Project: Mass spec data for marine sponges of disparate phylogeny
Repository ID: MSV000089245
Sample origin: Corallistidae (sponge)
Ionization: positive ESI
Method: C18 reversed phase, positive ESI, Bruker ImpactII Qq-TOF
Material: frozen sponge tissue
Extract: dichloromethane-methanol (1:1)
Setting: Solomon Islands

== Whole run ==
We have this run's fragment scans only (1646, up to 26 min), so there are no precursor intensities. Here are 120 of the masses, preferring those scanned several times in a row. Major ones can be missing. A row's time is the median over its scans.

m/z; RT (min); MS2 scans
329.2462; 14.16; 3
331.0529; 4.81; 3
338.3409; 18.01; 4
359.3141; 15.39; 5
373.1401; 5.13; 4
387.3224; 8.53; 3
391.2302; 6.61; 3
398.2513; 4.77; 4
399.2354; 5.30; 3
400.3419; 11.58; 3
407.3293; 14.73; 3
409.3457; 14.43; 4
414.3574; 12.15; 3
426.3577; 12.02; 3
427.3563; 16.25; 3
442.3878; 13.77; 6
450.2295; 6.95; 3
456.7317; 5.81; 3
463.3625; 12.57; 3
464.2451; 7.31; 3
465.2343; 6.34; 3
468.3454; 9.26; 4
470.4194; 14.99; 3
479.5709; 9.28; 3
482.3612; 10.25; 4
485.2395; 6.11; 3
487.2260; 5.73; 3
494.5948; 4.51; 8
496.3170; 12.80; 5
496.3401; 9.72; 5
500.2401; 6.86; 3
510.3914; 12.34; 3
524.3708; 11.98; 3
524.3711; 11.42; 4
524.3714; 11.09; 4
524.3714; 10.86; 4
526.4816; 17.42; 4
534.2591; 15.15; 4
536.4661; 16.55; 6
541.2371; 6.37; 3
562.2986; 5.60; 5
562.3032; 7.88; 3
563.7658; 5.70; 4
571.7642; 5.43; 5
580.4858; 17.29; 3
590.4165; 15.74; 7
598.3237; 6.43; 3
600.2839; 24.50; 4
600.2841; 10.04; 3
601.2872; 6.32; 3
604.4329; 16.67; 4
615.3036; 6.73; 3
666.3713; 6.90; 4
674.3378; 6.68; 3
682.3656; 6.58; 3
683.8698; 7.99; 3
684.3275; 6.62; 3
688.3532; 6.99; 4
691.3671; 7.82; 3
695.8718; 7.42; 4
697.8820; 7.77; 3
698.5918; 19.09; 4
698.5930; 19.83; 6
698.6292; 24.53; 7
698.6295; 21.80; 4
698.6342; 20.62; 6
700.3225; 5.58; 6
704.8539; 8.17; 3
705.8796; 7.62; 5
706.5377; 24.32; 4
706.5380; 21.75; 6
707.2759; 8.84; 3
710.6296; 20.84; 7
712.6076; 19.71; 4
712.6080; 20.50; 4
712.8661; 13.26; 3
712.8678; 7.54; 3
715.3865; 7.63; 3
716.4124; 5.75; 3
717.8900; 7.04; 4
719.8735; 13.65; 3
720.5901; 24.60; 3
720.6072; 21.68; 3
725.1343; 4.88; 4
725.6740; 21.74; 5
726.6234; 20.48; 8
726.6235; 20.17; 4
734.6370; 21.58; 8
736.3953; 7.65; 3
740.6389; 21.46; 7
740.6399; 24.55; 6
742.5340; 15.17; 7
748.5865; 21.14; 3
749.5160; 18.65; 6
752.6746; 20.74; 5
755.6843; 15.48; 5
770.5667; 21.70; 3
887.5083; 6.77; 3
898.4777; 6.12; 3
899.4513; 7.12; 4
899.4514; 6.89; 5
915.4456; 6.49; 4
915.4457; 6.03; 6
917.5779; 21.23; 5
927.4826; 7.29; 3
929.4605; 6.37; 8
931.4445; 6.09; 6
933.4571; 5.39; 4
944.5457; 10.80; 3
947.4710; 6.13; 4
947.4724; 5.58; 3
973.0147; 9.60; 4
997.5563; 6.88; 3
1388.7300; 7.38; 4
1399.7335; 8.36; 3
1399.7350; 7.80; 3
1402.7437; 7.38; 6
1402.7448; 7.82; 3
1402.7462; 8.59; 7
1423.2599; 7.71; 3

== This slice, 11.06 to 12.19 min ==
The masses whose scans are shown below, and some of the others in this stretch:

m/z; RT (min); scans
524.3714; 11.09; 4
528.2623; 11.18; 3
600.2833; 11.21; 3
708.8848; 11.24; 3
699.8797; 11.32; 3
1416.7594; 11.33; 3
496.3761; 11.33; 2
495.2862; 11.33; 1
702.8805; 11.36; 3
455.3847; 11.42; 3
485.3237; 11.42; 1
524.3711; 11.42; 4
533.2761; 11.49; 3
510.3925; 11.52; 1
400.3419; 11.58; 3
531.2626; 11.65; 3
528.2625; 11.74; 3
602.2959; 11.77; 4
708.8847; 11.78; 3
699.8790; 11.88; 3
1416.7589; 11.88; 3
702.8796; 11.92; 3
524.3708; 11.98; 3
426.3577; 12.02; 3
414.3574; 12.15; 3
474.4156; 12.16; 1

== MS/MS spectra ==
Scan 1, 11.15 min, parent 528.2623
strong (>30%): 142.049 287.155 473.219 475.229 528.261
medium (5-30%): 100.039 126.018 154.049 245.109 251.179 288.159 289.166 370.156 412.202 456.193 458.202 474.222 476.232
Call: By mass alone: 126.018 C5H4NO3+, 100.039 C4H6NO2+. No confident formula. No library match.

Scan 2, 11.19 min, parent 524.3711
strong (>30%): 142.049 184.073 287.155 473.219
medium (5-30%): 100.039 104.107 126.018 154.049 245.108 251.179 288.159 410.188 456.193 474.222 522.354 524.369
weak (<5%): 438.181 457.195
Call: Lipid: LPC 18:0 (C26H54NO7P, [M+H]+).
Peaks: 100.039: C4H6NO2+; 104.107: C5H14NO+; 126.018: C5H4NO3+; 142.049: C6H8NO3+; 154.049: C7H8NO3+; 184.073: C5H15NO4P+; 251.179: C19H23+; 524.369: C26H55NO7P+ precursor

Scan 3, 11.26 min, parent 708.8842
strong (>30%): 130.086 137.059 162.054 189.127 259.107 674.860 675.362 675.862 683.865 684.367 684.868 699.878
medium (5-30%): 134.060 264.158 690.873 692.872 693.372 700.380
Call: Neutral losses: H2O to 690.873. No confident formula. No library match.

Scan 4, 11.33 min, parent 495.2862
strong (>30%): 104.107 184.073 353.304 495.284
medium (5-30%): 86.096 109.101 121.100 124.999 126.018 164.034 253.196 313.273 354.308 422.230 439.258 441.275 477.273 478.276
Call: Neutral losses: H2O to 477.273. By mass alone: 109.101 C8H13+, 104.107 C5H14NO+, 86.096 C5H12N+. Often a marker: 104.107 (choline); isomers are possible. Tentative formulas, best first: C26H43N2O5S+, score 0.37. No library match.

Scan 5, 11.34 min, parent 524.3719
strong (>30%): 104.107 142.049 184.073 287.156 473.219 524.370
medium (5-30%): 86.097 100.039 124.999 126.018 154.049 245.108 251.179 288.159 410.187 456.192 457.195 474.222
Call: Lipid: LPC 18:0 (C26H54NO7P, [M+H]+).
Peaks: 86.097: C5H12N+; 100.039: C4H6NO2+; 104.107: C5H14NO+; 124.999: C2H6O4P+; 126.018: C5H4NO3+; 142.049: C6H8NO3+; 154.049: C7H8NO3+; 184.073: C5H15NO4P+; 251.179: C19H23+; 524.370: C26H55NO7P+ precursor

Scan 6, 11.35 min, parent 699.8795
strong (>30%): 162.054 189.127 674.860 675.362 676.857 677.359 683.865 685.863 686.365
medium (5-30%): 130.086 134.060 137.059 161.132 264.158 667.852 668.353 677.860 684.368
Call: Neutral losses: CH4O to 667.852. By mass alone: 161.132 C12H17+. No confident formula. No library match.

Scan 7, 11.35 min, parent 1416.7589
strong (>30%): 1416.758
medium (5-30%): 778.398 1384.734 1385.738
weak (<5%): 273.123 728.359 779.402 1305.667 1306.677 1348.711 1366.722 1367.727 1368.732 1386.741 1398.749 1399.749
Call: Tentatively CCC(C)C=C(C)C=CC(O)C(C)(O)C(=O)NCC(=O)NC(C(=O)NC(C(=O)NC(C(=O)NC1C(=O)NC(COC)C(=O)NCC(=O)NC(C)C(=O)N(C)C(C(C)O)C(=O)NC(C(OC)c2ccc(O)cc2)C(=O)N2CCCCC2C(=O)OC1C(C)C)C(C)C(C)C(N)=O)C(C)N)C(C)O or a related isomer (C66H105N13O21, [M+H]+). (p = 0.52). Likely class: Peptidomimetics.
Peaks: 1366.722: C65H100N13O19+; 1384.734: C65H102N13O20+ (CH4O lost); 1398.749: C66H104N13O20+ (H2O lost); 1416.758: C66H106N13O21+ precursor

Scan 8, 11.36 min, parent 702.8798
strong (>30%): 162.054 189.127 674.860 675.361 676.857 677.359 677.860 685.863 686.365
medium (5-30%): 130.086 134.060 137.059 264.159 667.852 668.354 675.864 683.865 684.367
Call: No confident formula. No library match.

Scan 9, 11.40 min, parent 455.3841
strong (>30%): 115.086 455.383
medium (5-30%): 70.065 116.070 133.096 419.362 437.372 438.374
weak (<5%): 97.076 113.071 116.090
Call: C26H51N2O4+; most likely C26H50N2O4 as [M+H]+. No structure assigned. (p = 0.91).
Peaks: 70.065: C4H8N+; 97.076: C5H9N2+; 113.071: C5H9N2O+; 115.086: C5H11N2O+; 116.070: C5H10NO2+; 133.096: C5H13N2O2+; 419.362: C26H47N2O2+ (2 H2O lost); 437.372: C26H49N2O3+ (H2O lost); 455.383: C26H51N2O4+ precursor

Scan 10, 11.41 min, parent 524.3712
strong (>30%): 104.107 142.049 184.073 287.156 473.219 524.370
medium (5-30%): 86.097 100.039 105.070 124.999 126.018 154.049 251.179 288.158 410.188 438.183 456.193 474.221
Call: Lipid: LPC 18:0 (C26H54NO7P, [M+H]+).
Peaks: 86.097: C5H12N+; 100.039: C4H6NO2+; 104.107: C5H14NO+; 105.070: C8H9+; 124.999: C2H6O4P+; 126.018: C5H4NO3+; 142.049: C6H8NO3+; 154.049: C7H8NO3+; 251.179: C19H23+; 524.370: C26H55NO7P+ precursor

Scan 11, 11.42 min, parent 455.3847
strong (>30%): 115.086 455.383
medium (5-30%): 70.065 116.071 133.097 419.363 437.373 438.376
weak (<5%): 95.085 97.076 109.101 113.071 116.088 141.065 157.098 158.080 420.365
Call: C26H51N2O4+; most likely C26H50N2O4 as [M+H]+. No structure assigned. (p = 0.91).
Peaks: 70.065: C4H8N+; 97.076: C5H9N2+; 113.071: C5H9N2O+; 115.086: C5H11N2O+; 116.071: C5H10NO2+; 133.097: C5H13N2O2+; 419.363: C26H47N2O2+ (2 H2O lost); 437.373: C26H49N2O3+ (H2O lost); 455.383: C26H51N2O4+ precursor

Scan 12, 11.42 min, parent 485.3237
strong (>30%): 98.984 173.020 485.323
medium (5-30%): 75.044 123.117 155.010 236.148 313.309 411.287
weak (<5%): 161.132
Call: A weak lead: LPG O-17:0, C23H49O8P, [M+H]+. (p = 0.60).
Peaks: 75.044: C3H7O2+; 98.984: H4O4P+; 123.117: C9H15+; 161.132: C12H17+; 173.020: C3H10O6P+; 313.309: C20H41O2+; 411.287: C20H44O6P+ (C3H6O2 lost); 485.323: C23H50O8P+ precursor

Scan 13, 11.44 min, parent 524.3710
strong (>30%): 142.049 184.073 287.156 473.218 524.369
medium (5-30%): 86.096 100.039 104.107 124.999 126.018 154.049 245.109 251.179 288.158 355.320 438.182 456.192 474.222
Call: lysophosphatidylcholine; LPC 18:0; C26H54NO7P; [M+H]+. The spectrum gives chain length, not branching or attachment site.
Peaks: 86.096: C5H12N+; 100.039: C4H6NO2+; 104.107: C5H14NO+; 124.999: C2H6O4P+; 126.018: C5H4NO3+; 142.049: C6H8NO3+; 154.049: C7H8NO3+; 184.073: C5H15NO4P+; 251.179: C19H23+; 355.320: C22H43O3+; 524.369: C26H55NO7P+ precursor

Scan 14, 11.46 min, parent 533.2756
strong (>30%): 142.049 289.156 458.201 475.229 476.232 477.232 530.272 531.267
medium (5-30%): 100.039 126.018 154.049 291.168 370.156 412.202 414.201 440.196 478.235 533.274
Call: By mass alone: 126.018 C5H4NO3+, 100.039 C4H6NO2+. No confident formula. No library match.

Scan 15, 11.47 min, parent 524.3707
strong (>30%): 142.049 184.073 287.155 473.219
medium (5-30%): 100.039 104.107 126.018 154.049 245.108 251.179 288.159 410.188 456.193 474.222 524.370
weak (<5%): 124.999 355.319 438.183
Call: LPC 18:0, C26H54NO7P, [M+H]+; lysophosphatidylcholine by its class-specific fragments.
Peaks: 100.039: C4H6NO2+; 104.107: C5H14NO+; 124.999: C2H6O4P+; 126.018: C5H4NO3+; 142.049: C6H8NO3+; 154.049: C7H8NO3+; 184.073: C5H15NO4P+; 251.179: C19H23+; 355.319: C22H43O3+; 524.370: C26H55NO7P+ precursor

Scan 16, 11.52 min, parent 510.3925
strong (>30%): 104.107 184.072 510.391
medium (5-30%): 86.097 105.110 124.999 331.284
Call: Likely the lipid LPC O-18:0 (C26H56NO6P, [M+H]+). (p = 0.77).
Peaks: 86.097: C5H12N+; 104.107: C5H14NO+; 124.999: C2H6O4P+; 184.072: C5H15NO4P+; 510.391: C26H57NO6P+ precursor

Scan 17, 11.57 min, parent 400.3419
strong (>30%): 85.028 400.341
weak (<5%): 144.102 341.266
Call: Ion formula C23H46NO4+; adduct and structure open. (p = 1.00).
Peaks: 85.028: C4H5O2+; 144.102: C7H14NO2+; 341.266: C20H37O4+ (C3H9N lost); 400.341: C23H46NO4+ precursor

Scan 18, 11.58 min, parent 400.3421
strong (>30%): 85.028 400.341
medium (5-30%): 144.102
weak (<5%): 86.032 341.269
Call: Ion formula C23H46NO4+; adduct and structure open. (p = 1.00).
Peaks: 85.028: C4H5O2+; 144.102: C7H14NO2+; 341.269: C20H37O4+ (C3H9N lost); 400.341: C23H46NO4+ precursor

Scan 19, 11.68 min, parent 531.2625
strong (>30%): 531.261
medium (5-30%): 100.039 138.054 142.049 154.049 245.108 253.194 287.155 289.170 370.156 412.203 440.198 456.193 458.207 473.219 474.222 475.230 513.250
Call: Neutral losses: H2O to 513.250, C3H9NO2 to 440.198. By mass alone: 100.039 C4H6NO2+. Tentative formulas, best first: C35H35N2O3+, score 0.10. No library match.

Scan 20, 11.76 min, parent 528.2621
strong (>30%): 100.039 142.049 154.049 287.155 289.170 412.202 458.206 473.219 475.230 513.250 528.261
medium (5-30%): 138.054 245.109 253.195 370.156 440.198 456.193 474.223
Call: By mass alone: 100.039 C4H6NO2+. No confident formula. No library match.

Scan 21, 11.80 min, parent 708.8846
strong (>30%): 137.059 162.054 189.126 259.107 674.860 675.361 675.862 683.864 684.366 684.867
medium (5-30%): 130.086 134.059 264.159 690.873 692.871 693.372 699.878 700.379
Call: Neutral losses: H2O to 690.873. No confident formula. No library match.

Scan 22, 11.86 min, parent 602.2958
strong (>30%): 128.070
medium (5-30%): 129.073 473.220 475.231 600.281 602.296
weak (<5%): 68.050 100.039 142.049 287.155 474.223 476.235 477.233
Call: Tentative formulas, best first: C29H48NO10S+, score 0.09. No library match.

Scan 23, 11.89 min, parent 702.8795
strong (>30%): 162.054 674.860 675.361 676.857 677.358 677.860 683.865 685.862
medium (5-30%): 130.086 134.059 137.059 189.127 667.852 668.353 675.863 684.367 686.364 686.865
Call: No confident formula. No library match.

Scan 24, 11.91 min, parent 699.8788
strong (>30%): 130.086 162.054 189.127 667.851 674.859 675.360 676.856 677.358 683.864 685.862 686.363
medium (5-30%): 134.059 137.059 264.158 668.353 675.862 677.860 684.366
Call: Neutral losses: CH4O to 667.851. No confident formula. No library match.

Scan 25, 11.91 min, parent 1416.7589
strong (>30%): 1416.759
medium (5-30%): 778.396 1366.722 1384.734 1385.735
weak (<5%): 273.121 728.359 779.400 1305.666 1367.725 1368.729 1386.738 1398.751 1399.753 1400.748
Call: Tentatively CCC(C)C=C(C)C=CC(O)C(C)(O)C(=O)NCC(=O)NC(C(=O)NC(C(=O)NC(C(=O)NC1C(=O)NC(COC)C(=O)NCC(=O)NC(C)C(=O)N(C)C(C(C)O)C(=O)NC(C(OC)c2ccc(O)cc2)C(=O)N2CCCCC2C(=O)OC1C(C)C)C(C)C(C)C(N)=O)C(C)N)C(C)O or a related isomer (C66H105N13O21, [M+H]+). (p = 0.53). Likely class: Peptidomimetics.
Peaks: 1366.722: C65H100N13O19+; 1384.734: C65H102N13O20+ (CH4O lost); 1398.751: C66H104N13O20+ (H2O lost); 1416.759: C66H106N13O21+ precursor

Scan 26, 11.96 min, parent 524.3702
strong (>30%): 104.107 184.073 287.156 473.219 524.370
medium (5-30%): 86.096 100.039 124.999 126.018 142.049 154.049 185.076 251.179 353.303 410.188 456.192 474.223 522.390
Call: LPC 18:0, C26H54NO7P, [M+H]+; lysophosphatidylcholine by its class-specific fragments. The spectrum gives chain length, not branching or attachment site.
Peaks: 86.096: C5H12N+; 100.039: C4H6NO2+; 104.107: C5H14NO+; 124.999: C2H6O4P+; 126.018: C5H4NO3+; 142.049: C6H8NO3+; 154.049: C7H8NO3+; 184.073: C5H15NO4P+; 251.179: C19H23+; 353.303: C22H41O3+; 524.370: C26H55NO7P+ precursor

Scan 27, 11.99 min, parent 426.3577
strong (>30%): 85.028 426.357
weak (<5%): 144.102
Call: Ion formula C25H48NO4+; adduct and structure open. (p = 1.00). Likely class: Fatty Acyls.
Peaks: 85.028: C4H5O2+; 144.102: C7H14NO2+; 426.357: C25H48NO4+ precursor

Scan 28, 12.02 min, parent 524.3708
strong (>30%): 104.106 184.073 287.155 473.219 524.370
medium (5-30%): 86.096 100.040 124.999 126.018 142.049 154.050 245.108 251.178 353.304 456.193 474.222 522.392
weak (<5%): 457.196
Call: Level 3: LPC 18:0 | C26H54NO7P | [M+H]+. The spectrum gives chain length, not branching or attachment site.
Peaks: 86.096: C5H12N+; 100.040: C4H6NO2+; 104.106: C5H14NO+; 124.999: C2H6O4P+; 126.018: C5H4NO3+; 142.049: C6H8NO3+; 154.050: C7H8NO3+; 251.178: C19H23+; 353.304: C22H41O3+; 524.370: C26H55NO7P+ precursor

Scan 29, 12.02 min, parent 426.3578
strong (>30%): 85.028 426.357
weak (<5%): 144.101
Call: Ion formula C25H48NO4+; adduct and structure open. (p = 1.00).
Peaks: 85.028: C4H5O2+; 144.101: C7H14NO2+; 426.357: C25H48NO4+ precursor

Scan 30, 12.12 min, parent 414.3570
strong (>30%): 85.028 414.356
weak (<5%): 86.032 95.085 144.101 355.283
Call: [M+H]+ of CAR 17:0, C24H47NO4 (rule-based lipid annotation). Branching and the place of the chain on the backbone are not determined.
Peaks: 85.028: C4H5O2+; 144.101: C7H14NO2+; 414.356: C24H48NO4+ precursor

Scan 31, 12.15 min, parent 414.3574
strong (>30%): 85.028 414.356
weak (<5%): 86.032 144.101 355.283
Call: Lipid: CAR 17:0 (C24H47NO4, [M+H]+).
Peaks: 85.028: C4H5O2+; 144.101: C7H14NO2+; 355.283: C21H39O4+ (C3H9N lost); 414.356: C24H48NO4+ precursor

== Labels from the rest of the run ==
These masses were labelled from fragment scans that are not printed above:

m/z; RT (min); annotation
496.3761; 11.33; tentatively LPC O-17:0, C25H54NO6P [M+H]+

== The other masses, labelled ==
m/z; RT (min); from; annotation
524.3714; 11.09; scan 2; LPC 18:0, C26H54NO7P [M+H]+
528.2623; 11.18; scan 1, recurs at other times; unknown (perhaps background, or a peak's tail)
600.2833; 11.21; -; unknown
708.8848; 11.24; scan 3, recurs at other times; unknown (perhaps background, or a peak's tail)
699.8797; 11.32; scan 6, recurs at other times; unknown (perhaps background, or a peak's tail)
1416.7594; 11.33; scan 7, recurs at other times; tentatively CCC(C)C=C(C)C=CC(O)C(C)(O)C(=O)NCC(=O)NC(C(=O)NC(C(=O)NC(C(=O)NC1C(=O)NC(COC)C(=O)NCC(=O)NC(C)C(=O)N(C)C(C(C)O)C(=O)NC(C(OC)c2ccc(O)cc2)C(=O)N2CCCCC2C(=O)OC1C(C)C)C(C)C(C)C(N)=O)C(C)N)C(C)O or an isomer, C66H105N13O21 [M+H]+ (perhaps background, or a peak's tail)
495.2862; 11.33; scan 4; unknown
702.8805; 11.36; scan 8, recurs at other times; unknown (perhaps background, or a peak's tail)
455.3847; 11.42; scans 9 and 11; probably C26H50N2O4 [M+H]+
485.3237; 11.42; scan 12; tentatively LPG O-17:0, C23H49O8P [M+H]+
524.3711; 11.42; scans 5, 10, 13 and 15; LPC 18:0, C26H54NO7P [M+H]+
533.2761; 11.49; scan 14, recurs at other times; unknown (perhaps background, or a peak's tail)
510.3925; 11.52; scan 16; likely LPC O-18:0, C26H56NO6P [M+H]+
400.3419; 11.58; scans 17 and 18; C23H46NO4+
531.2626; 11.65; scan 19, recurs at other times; unknown (perhaps background, or a peak's tail)
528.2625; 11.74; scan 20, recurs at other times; unknown (perhaps background, or a peak's tail)
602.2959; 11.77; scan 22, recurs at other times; unknown (perhaps background, or a peak's tail)
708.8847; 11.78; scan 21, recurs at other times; unknown (perhaps background, or a peak's tail)
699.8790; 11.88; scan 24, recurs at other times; unknown (perhaps background, or a peak's tail)
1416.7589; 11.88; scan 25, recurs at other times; tentatively CCC(C)C=C(C)C=CC(O)C(C)(O)C(=O)NCC(=O)NC(C(=O)NC(C(=O)NC(C(=O)NC1C(=O)NC(COC)C(=O)NCC(=O)NC(C)C(=O)N(C)C(C(C)O)C(=O)NC(C(OC)c2ccc(O)cc2)C(=O)N2CCCCC2C(=O)OC1C(C)C)C(C)C(C)C(N)=O)C(C)N)C(C)O or an isomer, C66H105N13O21 [M+H]+ (perhaps background, or a peak's tail)
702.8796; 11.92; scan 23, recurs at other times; unknown (perhaps background, or a peak's tail)
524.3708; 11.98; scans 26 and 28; LPC 18:0, C26H54NO7P [M+H]+
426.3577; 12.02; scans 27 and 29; C25H48NO4+
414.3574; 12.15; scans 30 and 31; CAR 17:0, C24H47NO4 [M+H]+
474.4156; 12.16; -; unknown